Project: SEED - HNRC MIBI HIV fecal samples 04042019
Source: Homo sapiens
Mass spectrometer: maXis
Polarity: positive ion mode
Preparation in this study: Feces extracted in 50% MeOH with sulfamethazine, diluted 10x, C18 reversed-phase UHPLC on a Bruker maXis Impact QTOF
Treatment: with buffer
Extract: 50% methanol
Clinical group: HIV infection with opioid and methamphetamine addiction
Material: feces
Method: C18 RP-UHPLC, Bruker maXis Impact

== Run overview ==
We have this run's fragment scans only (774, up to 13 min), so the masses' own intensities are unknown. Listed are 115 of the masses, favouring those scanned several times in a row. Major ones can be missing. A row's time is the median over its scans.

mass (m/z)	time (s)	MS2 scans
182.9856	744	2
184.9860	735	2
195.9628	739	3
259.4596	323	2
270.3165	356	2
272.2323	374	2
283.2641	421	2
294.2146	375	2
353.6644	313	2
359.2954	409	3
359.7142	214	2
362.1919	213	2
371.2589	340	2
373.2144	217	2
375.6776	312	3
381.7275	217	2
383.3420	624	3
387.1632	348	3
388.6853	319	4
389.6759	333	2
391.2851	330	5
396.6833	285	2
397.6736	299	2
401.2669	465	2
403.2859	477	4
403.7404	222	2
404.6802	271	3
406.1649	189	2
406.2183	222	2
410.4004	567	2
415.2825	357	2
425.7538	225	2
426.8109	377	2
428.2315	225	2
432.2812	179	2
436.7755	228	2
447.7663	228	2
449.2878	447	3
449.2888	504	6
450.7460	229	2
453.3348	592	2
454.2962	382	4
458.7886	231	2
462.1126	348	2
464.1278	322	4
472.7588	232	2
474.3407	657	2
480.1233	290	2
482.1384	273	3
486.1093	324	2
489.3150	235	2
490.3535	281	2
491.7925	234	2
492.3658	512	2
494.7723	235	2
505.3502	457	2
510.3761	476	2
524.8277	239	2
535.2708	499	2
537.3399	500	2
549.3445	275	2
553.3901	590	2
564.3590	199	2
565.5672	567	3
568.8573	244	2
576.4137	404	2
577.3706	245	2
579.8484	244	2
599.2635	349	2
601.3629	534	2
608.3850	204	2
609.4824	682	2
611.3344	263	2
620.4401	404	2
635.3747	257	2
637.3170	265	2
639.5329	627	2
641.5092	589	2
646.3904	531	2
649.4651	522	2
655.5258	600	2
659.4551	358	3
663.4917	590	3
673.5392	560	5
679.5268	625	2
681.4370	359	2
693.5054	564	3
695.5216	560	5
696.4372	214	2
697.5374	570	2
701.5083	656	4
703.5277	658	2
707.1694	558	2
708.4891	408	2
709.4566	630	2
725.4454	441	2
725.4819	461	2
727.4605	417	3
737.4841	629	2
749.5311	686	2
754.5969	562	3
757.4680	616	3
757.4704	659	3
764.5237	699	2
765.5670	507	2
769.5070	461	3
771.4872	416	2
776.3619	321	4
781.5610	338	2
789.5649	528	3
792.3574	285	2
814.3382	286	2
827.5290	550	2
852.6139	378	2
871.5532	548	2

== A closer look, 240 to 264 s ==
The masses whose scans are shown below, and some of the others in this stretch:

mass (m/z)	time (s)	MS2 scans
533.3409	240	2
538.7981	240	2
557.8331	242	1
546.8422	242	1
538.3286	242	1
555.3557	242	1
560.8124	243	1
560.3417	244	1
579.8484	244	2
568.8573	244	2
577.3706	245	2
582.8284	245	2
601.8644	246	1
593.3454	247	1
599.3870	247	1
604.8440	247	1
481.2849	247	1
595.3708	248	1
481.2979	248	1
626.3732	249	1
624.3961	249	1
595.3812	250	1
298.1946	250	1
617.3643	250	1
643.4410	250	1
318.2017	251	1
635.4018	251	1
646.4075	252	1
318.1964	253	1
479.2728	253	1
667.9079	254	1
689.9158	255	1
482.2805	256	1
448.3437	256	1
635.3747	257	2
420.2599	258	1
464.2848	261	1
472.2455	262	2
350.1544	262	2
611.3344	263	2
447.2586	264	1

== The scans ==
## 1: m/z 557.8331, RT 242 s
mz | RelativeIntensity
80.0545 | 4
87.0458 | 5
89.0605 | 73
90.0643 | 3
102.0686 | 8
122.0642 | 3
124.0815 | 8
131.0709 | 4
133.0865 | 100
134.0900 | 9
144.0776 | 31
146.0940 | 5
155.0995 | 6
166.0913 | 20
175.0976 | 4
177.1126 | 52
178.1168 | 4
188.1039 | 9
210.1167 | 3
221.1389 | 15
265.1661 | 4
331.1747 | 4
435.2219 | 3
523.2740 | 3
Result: By mass alone: 133.0865 C6H13O3+, 89.0605 C4H9O2+. No confident formula. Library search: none.

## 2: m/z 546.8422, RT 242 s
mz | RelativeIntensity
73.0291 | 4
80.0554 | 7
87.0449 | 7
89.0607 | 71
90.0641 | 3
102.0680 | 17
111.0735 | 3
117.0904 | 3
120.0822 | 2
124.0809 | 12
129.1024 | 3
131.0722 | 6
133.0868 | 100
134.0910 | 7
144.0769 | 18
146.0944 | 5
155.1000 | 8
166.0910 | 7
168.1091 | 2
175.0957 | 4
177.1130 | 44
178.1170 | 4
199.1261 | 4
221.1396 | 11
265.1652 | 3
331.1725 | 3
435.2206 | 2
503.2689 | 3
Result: By mass alone: 144.0769 C5H10N3O2+, 133.0868 C6H13O3+, 89.0607 C4H9O2+, 87.0449 C4H7O2+. No confident formula. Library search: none.

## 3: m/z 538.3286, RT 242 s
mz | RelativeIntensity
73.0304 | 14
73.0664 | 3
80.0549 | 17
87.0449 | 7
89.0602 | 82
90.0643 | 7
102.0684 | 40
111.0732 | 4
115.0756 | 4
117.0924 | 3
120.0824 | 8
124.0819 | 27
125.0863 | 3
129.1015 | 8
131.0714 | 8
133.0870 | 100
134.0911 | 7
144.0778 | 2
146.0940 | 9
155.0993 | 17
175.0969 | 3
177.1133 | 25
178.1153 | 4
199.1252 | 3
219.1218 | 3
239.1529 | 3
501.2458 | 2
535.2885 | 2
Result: By mass alone: 133.0870 C6H13O3+, 131.0714 C6H11O3+, 89.0602 C4H9O2+, 87.0449 C4H7O2+. No confident formula. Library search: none.

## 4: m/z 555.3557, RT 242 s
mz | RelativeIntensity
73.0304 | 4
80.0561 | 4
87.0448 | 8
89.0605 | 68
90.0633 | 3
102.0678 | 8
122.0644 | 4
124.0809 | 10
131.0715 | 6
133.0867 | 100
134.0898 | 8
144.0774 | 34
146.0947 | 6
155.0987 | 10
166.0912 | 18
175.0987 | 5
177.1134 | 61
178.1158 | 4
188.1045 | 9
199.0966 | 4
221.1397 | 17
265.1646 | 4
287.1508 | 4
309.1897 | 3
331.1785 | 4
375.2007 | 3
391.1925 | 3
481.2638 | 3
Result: By mass alone: 133.0867 C6H13O3+, 131.0715 C6H11O3+, 89.0605 C4H9O2+, 87.0448 C4H7O2+. No confident formula. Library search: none.

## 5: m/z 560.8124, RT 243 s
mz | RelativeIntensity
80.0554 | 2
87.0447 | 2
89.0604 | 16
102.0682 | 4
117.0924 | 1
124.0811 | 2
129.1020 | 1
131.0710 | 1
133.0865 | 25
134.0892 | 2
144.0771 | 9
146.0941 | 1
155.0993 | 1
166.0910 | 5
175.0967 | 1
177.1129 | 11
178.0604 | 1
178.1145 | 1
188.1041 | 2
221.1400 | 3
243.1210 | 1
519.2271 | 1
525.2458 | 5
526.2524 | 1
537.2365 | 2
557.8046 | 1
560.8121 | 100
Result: By mass alone: 144.0771 C5H10N3O2+, 133.0865 C6H13O3+, 131.0710 C6H11O3+, 89.0604 C4H9O2+, 87.0447 C4H7O2+. No confident formula. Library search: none.

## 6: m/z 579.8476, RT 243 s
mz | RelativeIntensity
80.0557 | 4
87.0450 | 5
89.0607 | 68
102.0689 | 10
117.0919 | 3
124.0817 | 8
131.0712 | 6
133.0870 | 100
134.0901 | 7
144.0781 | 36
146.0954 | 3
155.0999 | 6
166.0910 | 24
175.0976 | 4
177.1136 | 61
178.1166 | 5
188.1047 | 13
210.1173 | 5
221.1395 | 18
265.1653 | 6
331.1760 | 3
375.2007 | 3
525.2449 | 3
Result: By mass alone: 133.0870 C6H13O3+, 131.0712 C6H11O3+, 89.0607 C4H9O2+, 87.0450 C4H7O2+. No confident formula. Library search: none.

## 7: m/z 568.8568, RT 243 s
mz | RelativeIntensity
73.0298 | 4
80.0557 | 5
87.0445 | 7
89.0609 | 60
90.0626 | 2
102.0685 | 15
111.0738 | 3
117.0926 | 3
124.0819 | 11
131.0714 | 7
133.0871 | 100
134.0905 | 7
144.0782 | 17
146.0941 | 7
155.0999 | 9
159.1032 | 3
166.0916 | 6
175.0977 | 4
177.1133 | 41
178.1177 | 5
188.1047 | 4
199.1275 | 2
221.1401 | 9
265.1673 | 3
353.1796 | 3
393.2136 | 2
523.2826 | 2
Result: By mass alone: 133.0871 C6H13O3+, 131.0714 C6H11O3+, 87.0445 C4H7O2+. No confident formula. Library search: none.

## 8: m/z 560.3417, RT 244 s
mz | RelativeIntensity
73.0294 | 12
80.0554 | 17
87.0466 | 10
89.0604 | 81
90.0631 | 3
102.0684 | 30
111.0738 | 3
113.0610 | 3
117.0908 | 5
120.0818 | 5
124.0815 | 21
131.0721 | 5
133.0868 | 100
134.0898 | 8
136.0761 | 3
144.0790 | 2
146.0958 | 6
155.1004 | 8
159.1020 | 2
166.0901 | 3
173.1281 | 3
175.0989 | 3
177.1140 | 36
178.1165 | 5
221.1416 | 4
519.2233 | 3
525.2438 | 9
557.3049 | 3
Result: By mass alone: 133.0868 C6H13O3+, 120.0818 C8H10N+, 89.0604 C4H9O2+, 73.0294 C3H5O2+. No confident formula. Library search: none.

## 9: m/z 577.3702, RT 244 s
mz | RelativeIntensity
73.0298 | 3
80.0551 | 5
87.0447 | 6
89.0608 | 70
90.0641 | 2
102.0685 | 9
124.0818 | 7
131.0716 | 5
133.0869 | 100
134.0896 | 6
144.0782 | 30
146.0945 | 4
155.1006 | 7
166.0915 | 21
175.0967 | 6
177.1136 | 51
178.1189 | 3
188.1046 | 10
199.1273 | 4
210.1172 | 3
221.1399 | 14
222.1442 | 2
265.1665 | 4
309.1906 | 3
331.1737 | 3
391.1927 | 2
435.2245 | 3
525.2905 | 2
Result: By mass alone: 133.0869 C6H13O3+, 89.0608 C4H9O2+, 87.0447 C4H7O2+. No confident formula. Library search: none.

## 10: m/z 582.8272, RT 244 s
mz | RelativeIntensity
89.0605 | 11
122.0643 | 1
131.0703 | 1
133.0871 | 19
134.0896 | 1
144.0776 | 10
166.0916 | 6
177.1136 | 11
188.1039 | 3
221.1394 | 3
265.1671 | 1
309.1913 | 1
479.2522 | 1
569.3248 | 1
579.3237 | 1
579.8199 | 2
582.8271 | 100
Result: By mass alone: 133.0871 C6H13O3+, 89.0605 C4H9O2+. No confident formula. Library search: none.

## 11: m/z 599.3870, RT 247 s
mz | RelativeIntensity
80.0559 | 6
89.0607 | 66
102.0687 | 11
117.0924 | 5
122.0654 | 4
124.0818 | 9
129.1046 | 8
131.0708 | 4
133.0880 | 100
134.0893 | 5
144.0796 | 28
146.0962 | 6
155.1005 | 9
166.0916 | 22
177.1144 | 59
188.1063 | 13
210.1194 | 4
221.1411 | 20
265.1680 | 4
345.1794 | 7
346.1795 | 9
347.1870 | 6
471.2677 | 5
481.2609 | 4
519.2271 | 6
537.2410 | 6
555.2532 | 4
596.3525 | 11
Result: By mass alone: 146.0962 C10H12N+, 89.0607 C4H9O2+. No confident formula. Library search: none.

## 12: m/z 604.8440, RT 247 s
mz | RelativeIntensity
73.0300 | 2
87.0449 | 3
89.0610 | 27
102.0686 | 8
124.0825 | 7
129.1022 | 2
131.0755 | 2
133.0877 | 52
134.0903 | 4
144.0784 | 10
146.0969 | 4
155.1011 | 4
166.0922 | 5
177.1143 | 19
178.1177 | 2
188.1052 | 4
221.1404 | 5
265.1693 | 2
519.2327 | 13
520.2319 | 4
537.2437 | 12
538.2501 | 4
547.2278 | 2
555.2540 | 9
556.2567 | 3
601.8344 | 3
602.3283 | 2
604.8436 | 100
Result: By mass alone: 146.0969 C10H12N+, 87.0449 C4H7O2+. No confident formula. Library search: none.

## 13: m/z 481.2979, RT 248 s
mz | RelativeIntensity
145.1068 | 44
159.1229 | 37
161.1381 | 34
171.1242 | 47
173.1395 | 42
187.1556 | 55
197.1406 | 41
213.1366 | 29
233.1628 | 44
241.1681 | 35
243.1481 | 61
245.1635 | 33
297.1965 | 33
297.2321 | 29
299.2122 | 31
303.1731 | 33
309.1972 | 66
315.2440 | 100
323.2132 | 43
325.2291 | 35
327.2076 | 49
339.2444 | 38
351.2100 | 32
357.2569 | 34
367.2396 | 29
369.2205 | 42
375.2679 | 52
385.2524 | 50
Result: By mass alone: 173.1395 C7H17N4O+, 171.1242 C7H15N4O+. No confident formula. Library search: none.

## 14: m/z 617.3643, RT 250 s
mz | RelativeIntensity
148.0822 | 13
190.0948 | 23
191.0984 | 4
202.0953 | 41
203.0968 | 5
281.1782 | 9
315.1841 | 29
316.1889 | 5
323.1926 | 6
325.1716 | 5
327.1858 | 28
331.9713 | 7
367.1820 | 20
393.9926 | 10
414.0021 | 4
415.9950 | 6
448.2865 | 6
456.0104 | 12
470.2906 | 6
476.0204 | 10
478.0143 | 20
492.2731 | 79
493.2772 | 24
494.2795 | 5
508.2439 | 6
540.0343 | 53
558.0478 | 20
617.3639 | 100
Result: Ion formula probably C35H49N6O2S+. This ion alone may not settle the call.

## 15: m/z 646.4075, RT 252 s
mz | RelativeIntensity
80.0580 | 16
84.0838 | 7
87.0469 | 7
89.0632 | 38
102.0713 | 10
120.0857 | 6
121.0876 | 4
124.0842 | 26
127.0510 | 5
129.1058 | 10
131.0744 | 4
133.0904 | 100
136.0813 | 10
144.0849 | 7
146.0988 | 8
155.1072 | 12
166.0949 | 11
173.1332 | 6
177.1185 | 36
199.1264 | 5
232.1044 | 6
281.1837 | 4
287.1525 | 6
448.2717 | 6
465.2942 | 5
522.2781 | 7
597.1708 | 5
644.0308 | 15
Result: By mass alone: 173.1332 C13H17+, 155.1072 C9H15O2+. No confident formula. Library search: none.

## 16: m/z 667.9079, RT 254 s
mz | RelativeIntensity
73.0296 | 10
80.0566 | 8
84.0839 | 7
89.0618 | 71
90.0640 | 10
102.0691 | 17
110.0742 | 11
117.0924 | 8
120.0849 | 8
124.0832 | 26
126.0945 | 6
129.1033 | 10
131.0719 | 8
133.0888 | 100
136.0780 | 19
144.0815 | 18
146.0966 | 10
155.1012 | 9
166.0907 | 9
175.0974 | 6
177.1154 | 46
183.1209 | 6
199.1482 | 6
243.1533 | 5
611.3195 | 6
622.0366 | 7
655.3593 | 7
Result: By mass alone: 146.0966 C10H12N+, 144.0815 C10H10N+, 129.1033 C6H13N2O+. No confident formula. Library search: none.

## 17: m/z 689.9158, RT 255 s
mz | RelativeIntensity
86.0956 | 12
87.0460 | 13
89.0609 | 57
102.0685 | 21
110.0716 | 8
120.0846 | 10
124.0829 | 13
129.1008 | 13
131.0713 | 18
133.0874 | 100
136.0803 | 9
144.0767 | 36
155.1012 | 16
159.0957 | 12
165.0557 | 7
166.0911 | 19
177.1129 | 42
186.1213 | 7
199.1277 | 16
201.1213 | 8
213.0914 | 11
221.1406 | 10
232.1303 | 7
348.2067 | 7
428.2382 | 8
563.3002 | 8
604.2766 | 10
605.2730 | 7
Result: By mass alone: 144.0767 C5H10N3O2+, 131.0713 C6H11O3+, 110.0716 C5H8N3+. No confident formula. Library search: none.

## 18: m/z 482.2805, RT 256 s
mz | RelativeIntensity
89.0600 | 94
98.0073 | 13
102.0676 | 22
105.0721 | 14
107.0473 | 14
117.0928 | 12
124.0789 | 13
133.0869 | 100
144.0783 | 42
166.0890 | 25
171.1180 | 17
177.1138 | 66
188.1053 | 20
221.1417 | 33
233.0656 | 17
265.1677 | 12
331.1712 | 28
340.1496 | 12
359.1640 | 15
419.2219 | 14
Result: By mass alone: 171.1180 C13H15+, 133.0869 C6H13O3+, 89.0600 C4H9O2+. No confident formula. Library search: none.

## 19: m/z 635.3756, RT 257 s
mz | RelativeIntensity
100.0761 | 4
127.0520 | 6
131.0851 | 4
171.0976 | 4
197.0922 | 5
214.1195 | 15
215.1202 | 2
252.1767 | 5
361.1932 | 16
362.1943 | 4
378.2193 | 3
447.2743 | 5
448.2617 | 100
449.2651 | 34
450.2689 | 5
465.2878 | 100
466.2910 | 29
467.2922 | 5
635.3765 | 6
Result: [M+H]+ of C35H50N6O3S, probably CC(C)c1nc(CN(C)C(=O)NC(CCN2CCOCC2)C(=O)NC(CCC(N)Cc2ccccc2)Cc2ccccc2)cs1. Estimated probability 0.77. Class: Carboxylic acids and derivatives.
Structure candidates for C35H50N6O3S [M+H]+, most likely first: CC(C)c1nc(CN(C)C(=O)NC(CCN2CCOCC2)C(=O)NC(CCC(N)Cc2ccccc2)Cc2ccccc2)cs1 (0.77) | something else (0.23)
Annotated peaks: 197.0922 C9H13N2O3+ | 214.1195 C9H16N3O3+ | 252.1767 C18H22N+ (*C(CCC(N)Cc1ccccc1)Cc1ccccc1) | 361.1932 C23H25N2O2+ | 447.2743 C30H39OS+ | 448.2617 C27H34N3O3+ | 465.2878 C27H37N4O3+ | 635.3765 C35H51N6O3S+ precursor

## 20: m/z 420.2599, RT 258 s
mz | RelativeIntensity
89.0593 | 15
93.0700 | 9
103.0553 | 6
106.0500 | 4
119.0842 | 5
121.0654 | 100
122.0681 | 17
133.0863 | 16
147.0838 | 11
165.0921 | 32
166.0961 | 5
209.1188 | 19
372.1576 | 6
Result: [M+NH4]+ of C20H34O8, probably OCCOCCOCCOCCOCCOCCOCCOc1ccccc1. Estimated probability 0.76. Class: Phenol ethers.
Structure candidates for C20H34O8 [M+NH4]+, most likely first: OCCOCCOCCOCCOCCOCCOCCOc1ccccc1 (0.76) | something else (0.24)
Annotated peaks: 89.0593 C4H9O2+ (*CCOCCO) | 93.0700 C7H9+ | 103.0553 C8H7+ | 121.0654 C8H9O+ (*CCOc1ccccc1) | 133.0863 C6H13O3+ (*CCOCCOCCO) | 165.0921 C10H13O2+ (*CCOCCOc1ccccc1) | 209.1188 C12H17O3+ (*CCOCCOCCOc1ccccc1)

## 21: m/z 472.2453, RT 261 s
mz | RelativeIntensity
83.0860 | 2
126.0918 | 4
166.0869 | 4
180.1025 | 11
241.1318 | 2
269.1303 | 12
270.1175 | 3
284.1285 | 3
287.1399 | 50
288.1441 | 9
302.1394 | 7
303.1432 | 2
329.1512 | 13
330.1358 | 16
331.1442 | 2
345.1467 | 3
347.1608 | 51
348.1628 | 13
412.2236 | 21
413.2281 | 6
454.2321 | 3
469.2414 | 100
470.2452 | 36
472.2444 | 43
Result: Likely formula C25H33N3O6 ([M+H]+, ion C25H34N3O6+). Estimated probability 0.85. Class: Tetrapyrroles and derivatives. A better scan would help confirm this.
Annotated peaks: 126.0918 C7H12NO+ | 166.0869 C9H12NO2+ | 180.1025 C10H14NO2+ | 269.1303 C16H17N2O2+ | 287.1399 C16H19N2O3+ | 302.1394 C17H20NO4+ | 329.1512 C18H21N2O4+ | 330.1358 C18H20NO5+ | 347.1608 C18H23N2O5+ | 412.2236 C23H30N3O4+ | 472.2444 C25H34N3O6+ precursor

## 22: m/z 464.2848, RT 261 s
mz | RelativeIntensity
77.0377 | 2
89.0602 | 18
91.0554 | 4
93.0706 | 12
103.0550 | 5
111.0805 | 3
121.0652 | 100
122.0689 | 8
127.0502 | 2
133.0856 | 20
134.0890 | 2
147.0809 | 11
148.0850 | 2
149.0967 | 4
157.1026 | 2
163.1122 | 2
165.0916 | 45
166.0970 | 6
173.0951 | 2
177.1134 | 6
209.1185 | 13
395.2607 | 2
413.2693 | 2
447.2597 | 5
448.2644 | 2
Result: Tentatively OCCOCCOCCOCCOCCOCCOCCOCCOc1ccccc1 (C22H38O9, [M+NH4]+). Estimated probability 0.65. Class: Phenol ethers.
Structure candidates for C22H38O9 [M+NH4]+, most likely first: OCCOCCOCCOCCOCCOCCOCCOCCOc1ccccc1 (0.65) | something else (0.35)
Annotated peaks: 89.0602 C4H9O2+ | 93.0706 C7H9+ | 103.0550 C8H7+ | 121.0652 C8H9O+ | 133.0856 C6H13O3+ | 147.0809 C10H11O+ | 165.0916 C10H13O2+ | 177.1134 C8H17O4+ | 209.1185 C12H17O3+ | 447.2597 C22H39O9+

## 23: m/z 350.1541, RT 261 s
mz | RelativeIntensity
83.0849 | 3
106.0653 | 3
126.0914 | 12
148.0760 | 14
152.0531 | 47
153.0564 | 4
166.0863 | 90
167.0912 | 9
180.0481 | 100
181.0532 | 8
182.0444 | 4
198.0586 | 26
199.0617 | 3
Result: Ranked ion formulas (unconfirmed): C17H24N3O3S+, score 0.74. If right, neutral C17H23N3O3S, [M+H]+. Assuming C17H24N3O3S+: fragments: 198.0586 C9H12NO2S+, 180.0481 C9H10NOS+, 166.0863 C9H12NO2+, 152.0531 C8H10NS+, 148.0760 C9H10NO+, 126.0914 C7H12NO+. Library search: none.

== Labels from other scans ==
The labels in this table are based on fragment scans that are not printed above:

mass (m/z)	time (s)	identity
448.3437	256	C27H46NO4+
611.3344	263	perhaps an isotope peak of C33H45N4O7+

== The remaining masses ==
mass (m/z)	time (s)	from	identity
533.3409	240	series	likely a PEG-type polymer or detergent, one of a series 44.026 Da apart in neutral mass
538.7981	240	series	likely a PEG-type polymer or detergent, one of a series 44.026 Da apart in neutral mass
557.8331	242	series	likely a PEG-type polymer or detergent, one of a series 44.026 Da apart in neutral mass
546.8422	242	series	likely a PEG-type polymer or detergent, one of a series 44.026 Da apart in neutral mass
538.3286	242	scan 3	no label
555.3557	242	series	likely a PEG-type polymer or detergent, one of a series 44.026 Da apart in neutral mass
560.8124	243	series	likely a PEG-type polymer or detergent, one of a series 44.026 Da apart in neutral mass
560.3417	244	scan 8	no label
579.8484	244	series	likely a PEG-type polymer or detergent, one of a series 44.026 Da apart in neutral mass
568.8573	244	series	likely a PEG-type polymer or detergent, one of a series 44.026 Da apart in neutral mass
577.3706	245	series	likely a PEG-type polymer or detergent, one of a series 44.026 Da apart in neutral mass
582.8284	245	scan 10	no label
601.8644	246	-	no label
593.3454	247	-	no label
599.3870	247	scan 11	no label
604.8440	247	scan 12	no label
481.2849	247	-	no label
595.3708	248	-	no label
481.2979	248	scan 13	no label
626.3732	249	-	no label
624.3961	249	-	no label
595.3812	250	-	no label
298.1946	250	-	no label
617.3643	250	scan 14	tentatively C35H49N6O2S+
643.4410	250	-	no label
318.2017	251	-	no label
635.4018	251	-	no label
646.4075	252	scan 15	no label
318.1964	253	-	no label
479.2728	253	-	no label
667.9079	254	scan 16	no label
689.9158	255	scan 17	no label
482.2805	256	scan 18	no label
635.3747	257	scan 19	likely CC(C)c1nc(CN(C)C(=O)NC(CCN2CCOCC2)C(=O)NC(CCC(N)Cc2ccccc2)Cc2ccccc2)cs1, C35H50N6O3S [M+H]+
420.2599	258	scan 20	likely OCCOCCOCCOCCOCCOCCOCCOc1ccccc1, C20H34O8 [M+NH4]+, usually a lab contaminant
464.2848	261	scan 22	tentatively OCCOCCOCCOCCOCCOCCOCCOCCOc1ccccc1, C22H38O9 [M+NH4]+, usually a lab contaminant
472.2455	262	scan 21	probably C25H33N3O6 [M+H]+
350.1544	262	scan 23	no label
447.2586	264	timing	probably [M+H]+ of the molecule that gives 464.2848 (tentatively OCCOCCOCCOCCOCCOCCOCCOCCOc1ccccc1), usually a lab contaminant

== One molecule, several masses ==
- At 261 s, 2 masses probably come from one molecule, tentatively OCCOCCOCCOCCOCCOCCOCCOCCOc1ccccc1 (C22H38O9), usually a lab contaminant: 464.2848 [M+NH4]+ and 447.2586 [M+H]+.